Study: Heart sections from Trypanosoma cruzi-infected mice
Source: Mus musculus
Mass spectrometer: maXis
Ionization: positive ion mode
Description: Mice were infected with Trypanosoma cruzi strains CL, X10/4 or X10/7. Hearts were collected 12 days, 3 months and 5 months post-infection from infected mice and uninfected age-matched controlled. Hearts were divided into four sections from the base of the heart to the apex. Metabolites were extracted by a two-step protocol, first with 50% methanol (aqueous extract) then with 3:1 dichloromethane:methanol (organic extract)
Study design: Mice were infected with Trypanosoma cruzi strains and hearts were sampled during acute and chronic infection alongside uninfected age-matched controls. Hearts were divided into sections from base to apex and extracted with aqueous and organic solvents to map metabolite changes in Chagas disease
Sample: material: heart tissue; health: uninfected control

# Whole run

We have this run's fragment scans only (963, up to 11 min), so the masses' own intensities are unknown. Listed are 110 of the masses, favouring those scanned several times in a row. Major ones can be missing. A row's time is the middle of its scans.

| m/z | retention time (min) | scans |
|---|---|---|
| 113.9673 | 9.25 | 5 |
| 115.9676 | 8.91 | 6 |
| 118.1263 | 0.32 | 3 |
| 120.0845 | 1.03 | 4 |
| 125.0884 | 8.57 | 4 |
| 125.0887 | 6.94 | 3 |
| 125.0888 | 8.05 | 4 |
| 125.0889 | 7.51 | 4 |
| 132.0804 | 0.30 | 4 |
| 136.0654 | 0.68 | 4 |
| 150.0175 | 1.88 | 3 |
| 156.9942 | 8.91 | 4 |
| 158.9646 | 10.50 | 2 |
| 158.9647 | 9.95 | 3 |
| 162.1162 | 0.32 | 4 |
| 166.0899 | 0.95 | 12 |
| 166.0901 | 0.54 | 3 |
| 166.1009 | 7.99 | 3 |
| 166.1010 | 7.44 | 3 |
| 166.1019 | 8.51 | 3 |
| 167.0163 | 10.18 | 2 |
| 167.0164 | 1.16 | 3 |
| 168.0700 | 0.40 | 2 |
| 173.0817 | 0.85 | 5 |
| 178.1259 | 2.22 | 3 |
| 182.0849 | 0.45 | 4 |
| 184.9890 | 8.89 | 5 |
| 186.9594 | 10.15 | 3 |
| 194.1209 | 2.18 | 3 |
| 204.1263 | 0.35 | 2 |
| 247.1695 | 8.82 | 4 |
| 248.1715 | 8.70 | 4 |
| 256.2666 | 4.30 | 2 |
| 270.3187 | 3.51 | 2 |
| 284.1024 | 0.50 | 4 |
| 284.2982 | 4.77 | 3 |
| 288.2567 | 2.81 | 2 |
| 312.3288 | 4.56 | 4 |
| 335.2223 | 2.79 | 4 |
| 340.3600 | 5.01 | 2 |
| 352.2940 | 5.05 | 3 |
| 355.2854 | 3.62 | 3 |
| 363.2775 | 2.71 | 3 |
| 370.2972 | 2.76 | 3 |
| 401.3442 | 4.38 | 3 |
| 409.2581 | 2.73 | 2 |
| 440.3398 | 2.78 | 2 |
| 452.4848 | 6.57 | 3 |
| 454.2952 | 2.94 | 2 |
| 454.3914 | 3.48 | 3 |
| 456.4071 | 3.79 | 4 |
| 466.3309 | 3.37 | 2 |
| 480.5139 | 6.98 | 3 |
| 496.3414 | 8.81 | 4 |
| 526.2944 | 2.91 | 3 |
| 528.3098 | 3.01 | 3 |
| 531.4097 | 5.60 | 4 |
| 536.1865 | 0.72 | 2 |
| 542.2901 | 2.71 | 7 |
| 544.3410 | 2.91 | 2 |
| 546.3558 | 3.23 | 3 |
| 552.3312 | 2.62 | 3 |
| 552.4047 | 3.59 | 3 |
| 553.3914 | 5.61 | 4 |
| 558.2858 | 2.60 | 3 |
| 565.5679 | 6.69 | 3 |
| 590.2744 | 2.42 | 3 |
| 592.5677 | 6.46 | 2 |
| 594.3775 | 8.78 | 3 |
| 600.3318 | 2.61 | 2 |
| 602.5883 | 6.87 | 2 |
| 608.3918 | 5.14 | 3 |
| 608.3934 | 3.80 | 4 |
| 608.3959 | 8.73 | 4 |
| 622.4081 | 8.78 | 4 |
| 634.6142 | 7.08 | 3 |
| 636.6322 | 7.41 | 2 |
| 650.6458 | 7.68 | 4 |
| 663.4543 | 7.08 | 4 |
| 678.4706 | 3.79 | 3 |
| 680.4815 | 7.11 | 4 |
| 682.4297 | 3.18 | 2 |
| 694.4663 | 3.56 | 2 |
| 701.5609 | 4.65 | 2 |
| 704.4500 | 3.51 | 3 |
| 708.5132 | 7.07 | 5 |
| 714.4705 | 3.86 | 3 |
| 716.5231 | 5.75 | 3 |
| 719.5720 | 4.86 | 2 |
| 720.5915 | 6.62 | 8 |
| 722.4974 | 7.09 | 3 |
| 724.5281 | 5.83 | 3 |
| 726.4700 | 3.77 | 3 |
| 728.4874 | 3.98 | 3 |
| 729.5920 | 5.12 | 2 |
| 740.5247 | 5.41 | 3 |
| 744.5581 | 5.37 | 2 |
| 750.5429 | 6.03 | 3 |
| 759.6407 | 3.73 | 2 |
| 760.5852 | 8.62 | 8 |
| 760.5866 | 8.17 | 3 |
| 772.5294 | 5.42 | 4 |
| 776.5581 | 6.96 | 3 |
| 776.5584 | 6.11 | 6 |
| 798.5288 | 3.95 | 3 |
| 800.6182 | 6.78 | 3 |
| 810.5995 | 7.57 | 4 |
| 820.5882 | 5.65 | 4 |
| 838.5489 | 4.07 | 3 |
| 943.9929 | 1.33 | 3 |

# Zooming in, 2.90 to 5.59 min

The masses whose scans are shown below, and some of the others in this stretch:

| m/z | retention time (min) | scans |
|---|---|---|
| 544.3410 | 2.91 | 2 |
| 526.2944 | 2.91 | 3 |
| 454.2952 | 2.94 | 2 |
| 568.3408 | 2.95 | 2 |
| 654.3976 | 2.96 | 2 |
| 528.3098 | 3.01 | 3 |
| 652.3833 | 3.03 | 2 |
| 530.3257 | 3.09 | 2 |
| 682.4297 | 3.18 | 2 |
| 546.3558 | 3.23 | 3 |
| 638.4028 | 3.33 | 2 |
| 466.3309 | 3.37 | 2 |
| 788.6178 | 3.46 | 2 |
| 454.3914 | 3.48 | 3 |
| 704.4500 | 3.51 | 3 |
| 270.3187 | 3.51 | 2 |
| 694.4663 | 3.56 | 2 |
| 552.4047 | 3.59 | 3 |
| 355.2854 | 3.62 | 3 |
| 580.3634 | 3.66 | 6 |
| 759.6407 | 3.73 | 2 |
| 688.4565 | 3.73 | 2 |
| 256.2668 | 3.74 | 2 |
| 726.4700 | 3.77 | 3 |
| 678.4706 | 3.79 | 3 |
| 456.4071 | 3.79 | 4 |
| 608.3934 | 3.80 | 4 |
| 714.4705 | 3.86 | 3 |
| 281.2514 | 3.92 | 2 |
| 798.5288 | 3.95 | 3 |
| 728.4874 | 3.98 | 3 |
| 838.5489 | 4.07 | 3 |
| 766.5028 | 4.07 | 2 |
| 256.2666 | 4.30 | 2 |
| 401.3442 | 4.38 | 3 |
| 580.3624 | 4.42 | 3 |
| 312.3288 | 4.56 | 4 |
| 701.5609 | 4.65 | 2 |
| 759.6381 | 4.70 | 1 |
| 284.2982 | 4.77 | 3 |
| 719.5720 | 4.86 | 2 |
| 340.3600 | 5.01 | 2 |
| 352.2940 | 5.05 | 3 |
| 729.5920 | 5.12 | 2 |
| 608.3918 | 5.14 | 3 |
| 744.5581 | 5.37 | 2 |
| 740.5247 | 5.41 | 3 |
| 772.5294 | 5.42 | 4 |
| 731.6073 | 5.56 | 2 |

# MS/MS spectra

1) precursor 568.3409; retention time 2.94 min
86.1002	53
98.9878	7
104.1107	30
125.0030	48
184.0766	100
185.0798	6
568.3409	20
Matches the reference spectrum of LPC 22:6: C30H50NO7P, ion [M+H]+.

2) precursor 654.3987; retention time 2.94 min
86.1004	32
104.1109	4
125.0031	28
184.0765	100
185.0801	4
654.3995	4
Ion formula C31H61NO11P+; adduct and structure open. This ion alone may not settle the call. Estimated probability 0.97.

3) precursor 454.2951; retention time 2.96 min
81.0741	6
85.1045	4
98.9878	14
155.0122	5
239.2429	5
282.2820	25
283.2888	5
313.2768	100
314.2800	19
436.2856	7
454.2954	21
Level 3: LPE 16:0 | C21H44NO7P | [M+H]+.
Fragment ions:
454.2954 C21H45NO7P+ (precursor)
436.2856 C21H43NO6P+ loss of H2O

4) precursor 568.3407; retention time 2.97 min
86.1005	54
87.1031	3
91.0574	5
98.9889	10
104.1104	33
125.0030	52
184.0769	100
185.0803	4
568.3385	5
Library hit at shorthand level: LPC 22:6 | C30H50NO7P | [M+H]+.

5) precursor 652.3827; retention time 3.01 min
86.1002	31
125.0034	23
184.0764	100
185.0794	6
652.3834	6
Tentative composition C31H59NO11P+.

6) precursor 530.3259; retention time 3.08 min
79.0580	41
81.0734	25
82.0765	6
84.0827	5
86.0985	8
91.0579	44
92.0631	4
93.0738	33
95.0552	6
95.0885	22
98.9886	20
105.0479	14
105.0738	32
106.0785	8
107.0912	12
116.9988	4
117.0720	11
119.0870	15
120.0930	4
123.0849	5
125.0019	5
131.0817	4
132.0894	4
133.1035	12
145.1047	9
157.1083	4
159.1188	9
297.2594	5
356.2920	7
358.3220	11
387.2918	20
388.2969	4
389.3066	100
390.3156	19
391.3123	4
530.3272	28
Fragments are those of a lysophosphatidylethanolamine. Mass fits LPE 22:4, C27H48NO7P, as [M+H]+.
Fragment ions:
530.3272 C27H49NO7P+ (precursor)
390.3156 C21H45NO3P+ loss of C6H4O4
389.3066 C25H41O3+ loss of C2H8NO4P
387.2918 C25H39O3+
297.2594 C22H33+

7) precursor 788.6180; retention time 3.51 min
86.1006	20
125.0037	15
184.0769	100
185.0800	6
[M+H]+ of PC 36:1, C44H86NO8P. Estimated probability 0.97.

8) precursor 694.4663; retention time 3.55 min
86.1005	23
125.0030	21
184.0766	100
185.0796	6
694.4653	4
[M]+ of PC 27:1;O2, C35H69NO10P. Estimated probability 0.93.

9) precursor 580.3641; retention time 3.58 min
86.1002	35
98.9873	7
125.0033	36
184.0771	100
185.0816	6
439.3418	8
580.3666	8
Ion formula C28H55NO9P+; adduct and structure open. Estimated probability 0.99.
Fragment ions:
580.3666 C28H55NO9P+ (precursor)
439.3418 C26H47O5+ loss of C2H8NO4P

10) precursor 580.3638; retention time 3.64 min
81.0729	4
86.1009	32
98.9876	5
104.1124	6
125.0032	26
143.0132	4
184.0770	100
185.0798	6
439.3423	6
Ion formula C28H55NO9P+; adduct and structure open. Estimated probability 0.99.
Fragment ions:
439.3423 C26H47O5+ loss of C2H8NO4P

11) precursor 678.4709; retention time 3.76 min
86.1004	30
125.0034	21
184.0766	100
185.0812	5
Ion formula C35H69NO9P+; adduct and structure open. Estimated probability 0.98.

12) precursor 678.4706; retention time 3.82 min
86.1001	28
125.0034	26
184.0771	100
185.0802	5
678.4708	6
Ion formula C35H69NO9P+; adduct and structure open. Estimated probability 0.98. Class: Glycerophospholipids.

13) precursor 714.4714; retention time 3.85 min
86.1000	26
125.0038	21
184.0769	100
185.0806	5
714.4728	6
Ion formula C38H69NO9P+; adduct and structure open. Estimated probability 0.90.

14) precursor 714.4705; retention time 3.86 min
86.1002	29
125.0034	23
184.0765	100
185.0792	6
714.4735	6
Ion formula C38H69NO9P+; adduct and structure open. Estimated probability 0.90. Class: Glycerophospholipids.

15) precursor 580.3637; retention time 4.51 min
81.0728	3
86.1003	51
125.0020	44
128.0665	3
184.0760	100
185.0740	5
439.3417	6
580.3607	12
Ion formula C28H55NO9P+; adduct and structure open. Estimated probability 0.99. Class: Glycerophospholipids.
Fragment ions:
580.3607 C28H55NO9P+ (precursor)
439.3417 C26H47O5+ loss of C2H8NO4P

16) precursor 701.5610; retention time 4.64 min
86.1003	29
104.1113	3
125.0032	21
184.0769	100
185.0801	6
[M+H]+ of SM 34:2;O2, C39H77N2O6P. Estimated probability 0.98.

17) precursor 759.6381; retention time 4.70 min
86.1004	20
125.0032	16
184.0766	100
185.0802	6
[M+H]+ of SM 38:1;O2, C43H87N2O6P. Estimated probability 0.95.

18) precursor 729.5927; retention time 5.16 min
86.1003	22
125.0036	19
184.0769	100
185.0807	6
C41H82N2O6P+; most likely C41H81N2O6P as [M+H]+. No structure assigned. Estimated probability 0.97.

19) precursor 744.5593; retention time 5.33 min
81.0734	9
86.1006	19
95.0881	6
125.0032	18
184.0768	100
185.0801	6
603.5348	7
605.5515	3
Ion formula C41H79NO8P+; adduct and structure open. Estimated probability 0.99. Class: Glycerophospholipids.
Fragment ions:
603.5348 C39H71O4+ loss of C2H8NO4P

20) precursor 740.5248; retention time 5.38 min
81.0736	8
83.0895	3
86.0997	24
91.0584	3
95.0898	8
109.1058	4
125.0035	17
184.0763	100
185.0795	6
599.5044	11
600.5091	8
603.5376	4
Ion formula C41H75NO8P+; adduct and structure open. Estimated probability 1.00.
Fragment ions:
603.5376 C39H71O4+ loss of C2H4NO4P
600.5091 C35H71NO4P+ loss of C6H4O4
599.5044 C39H67O4+ loss of C2H8NO4P

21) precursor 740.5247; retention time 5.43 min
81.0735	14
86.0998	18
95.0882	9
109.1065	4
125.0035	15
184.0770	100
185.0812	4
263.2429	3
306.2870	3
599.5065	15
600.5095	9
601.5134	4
Ion formula C41H75NO8P+; adduct and structure open. Estimated probability 1.00.
Fragment ions:
600.5095 C35H71NO4P+ loss of C6H4O4
599.5065 C39H67O4+ loss of C2H8NO4P

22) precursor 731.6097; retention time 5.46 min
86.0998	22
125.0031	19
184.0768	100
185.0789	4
Ion formula C41H84N2O6P+; adduct and structure open. Estimated probability 1.00.

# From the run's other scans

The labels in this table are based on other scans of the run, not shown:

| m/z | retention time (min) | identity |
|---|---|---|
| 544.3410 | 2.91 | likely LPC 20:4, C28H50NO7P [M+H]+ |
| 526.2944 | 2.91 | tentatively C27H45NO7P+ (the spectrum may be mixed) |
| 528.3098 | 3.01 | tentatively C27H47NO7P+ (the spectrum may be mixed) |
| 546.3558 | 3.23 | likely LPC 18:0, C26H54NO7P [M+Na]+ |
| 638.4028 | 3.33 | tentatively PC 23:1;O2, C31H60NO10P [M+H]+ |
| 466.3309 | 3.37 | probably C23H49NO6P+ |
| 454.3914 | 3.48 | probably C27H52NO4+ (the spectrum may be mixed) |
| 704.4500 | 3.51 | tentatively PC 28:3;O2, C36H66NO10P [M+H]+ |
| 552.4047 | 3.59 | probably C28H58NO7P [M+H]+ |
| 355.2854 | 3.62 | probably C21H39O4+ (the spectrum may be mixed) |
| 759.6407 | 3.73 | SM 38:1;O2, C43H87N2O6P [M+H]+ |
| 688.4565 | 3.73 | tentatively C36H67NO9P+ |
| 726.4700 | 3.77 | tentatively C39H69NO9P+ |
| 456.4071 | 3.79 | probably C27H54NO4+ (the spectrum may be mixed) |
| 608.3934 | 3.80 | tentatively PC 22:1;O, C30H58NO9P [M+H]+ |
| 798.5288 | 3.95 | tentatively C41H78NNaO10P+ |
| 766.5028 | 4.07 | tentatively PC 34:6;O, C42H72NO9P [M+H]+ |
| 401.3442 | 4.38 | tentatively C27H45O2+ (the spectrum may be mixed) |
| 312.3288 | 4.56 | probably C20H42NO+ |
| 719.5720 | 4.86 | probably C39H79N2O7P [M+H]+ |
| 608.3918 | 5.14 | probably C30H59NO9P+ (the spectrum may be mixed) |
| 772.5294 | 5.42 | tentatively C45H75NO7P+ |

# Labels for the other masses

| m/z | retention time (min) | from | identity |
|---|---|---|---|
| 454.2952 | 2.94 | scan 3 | LPE 16:0, C21H44NO7P [M+H]+ |
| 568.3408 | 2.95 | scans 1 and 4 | putatively LPC 22:6, C30H50NO7P [M+H]+ |
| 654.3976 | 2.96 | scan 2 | probably C31H61NO11P+ |
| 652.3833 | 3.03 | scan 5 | tentatively C31H59NO11P+ |
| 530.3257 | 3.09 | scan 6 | LPE 22:4, C27H48NO7P [M+H]+ |
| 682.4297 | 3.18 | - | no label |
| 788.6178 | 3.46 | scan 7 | PC 36:1, C44H86NO8P [M+H]+ |
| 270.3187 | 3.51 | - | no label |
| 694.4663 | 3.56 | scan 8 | PC 27:1;O2, C35H69NO10P [M]+ |
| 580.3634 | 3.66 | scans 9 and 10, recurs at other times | C28H55NO9P+ (perhaps background, or a peak's tail) |
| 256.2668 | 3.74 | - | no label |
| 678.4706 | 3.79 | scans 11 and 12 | C35H69NO9P+ |
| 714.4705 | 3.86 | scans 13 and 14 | C38H69NO9P+ |
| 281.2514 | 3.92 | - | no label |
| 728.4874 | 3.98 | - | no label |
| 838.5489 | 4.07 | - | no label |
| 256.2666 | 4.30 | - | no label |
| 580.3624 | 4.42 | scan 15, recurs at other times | C28H55NO9P+ (perhaps background, or a peak's tail) |
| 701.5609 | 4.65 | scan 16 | SM 34:2;O2, C39H77N2O6P [M+H]+ |
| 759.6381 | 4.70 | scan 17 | SM 38:1;O2, C43H87N2O6P [M+H]+ |
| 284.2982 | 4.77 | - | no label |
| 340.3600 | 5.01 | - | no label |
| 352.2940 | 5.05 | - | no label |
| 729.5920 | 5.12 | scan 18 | probably C41H81N2O6P [M+H]+ |
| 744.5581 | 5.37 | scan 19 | C41H79NO8P+ |
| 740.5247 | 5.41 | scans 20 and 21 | C41H75NO8P+ |
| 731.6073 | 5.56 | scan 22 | C41H84N2O6P+ |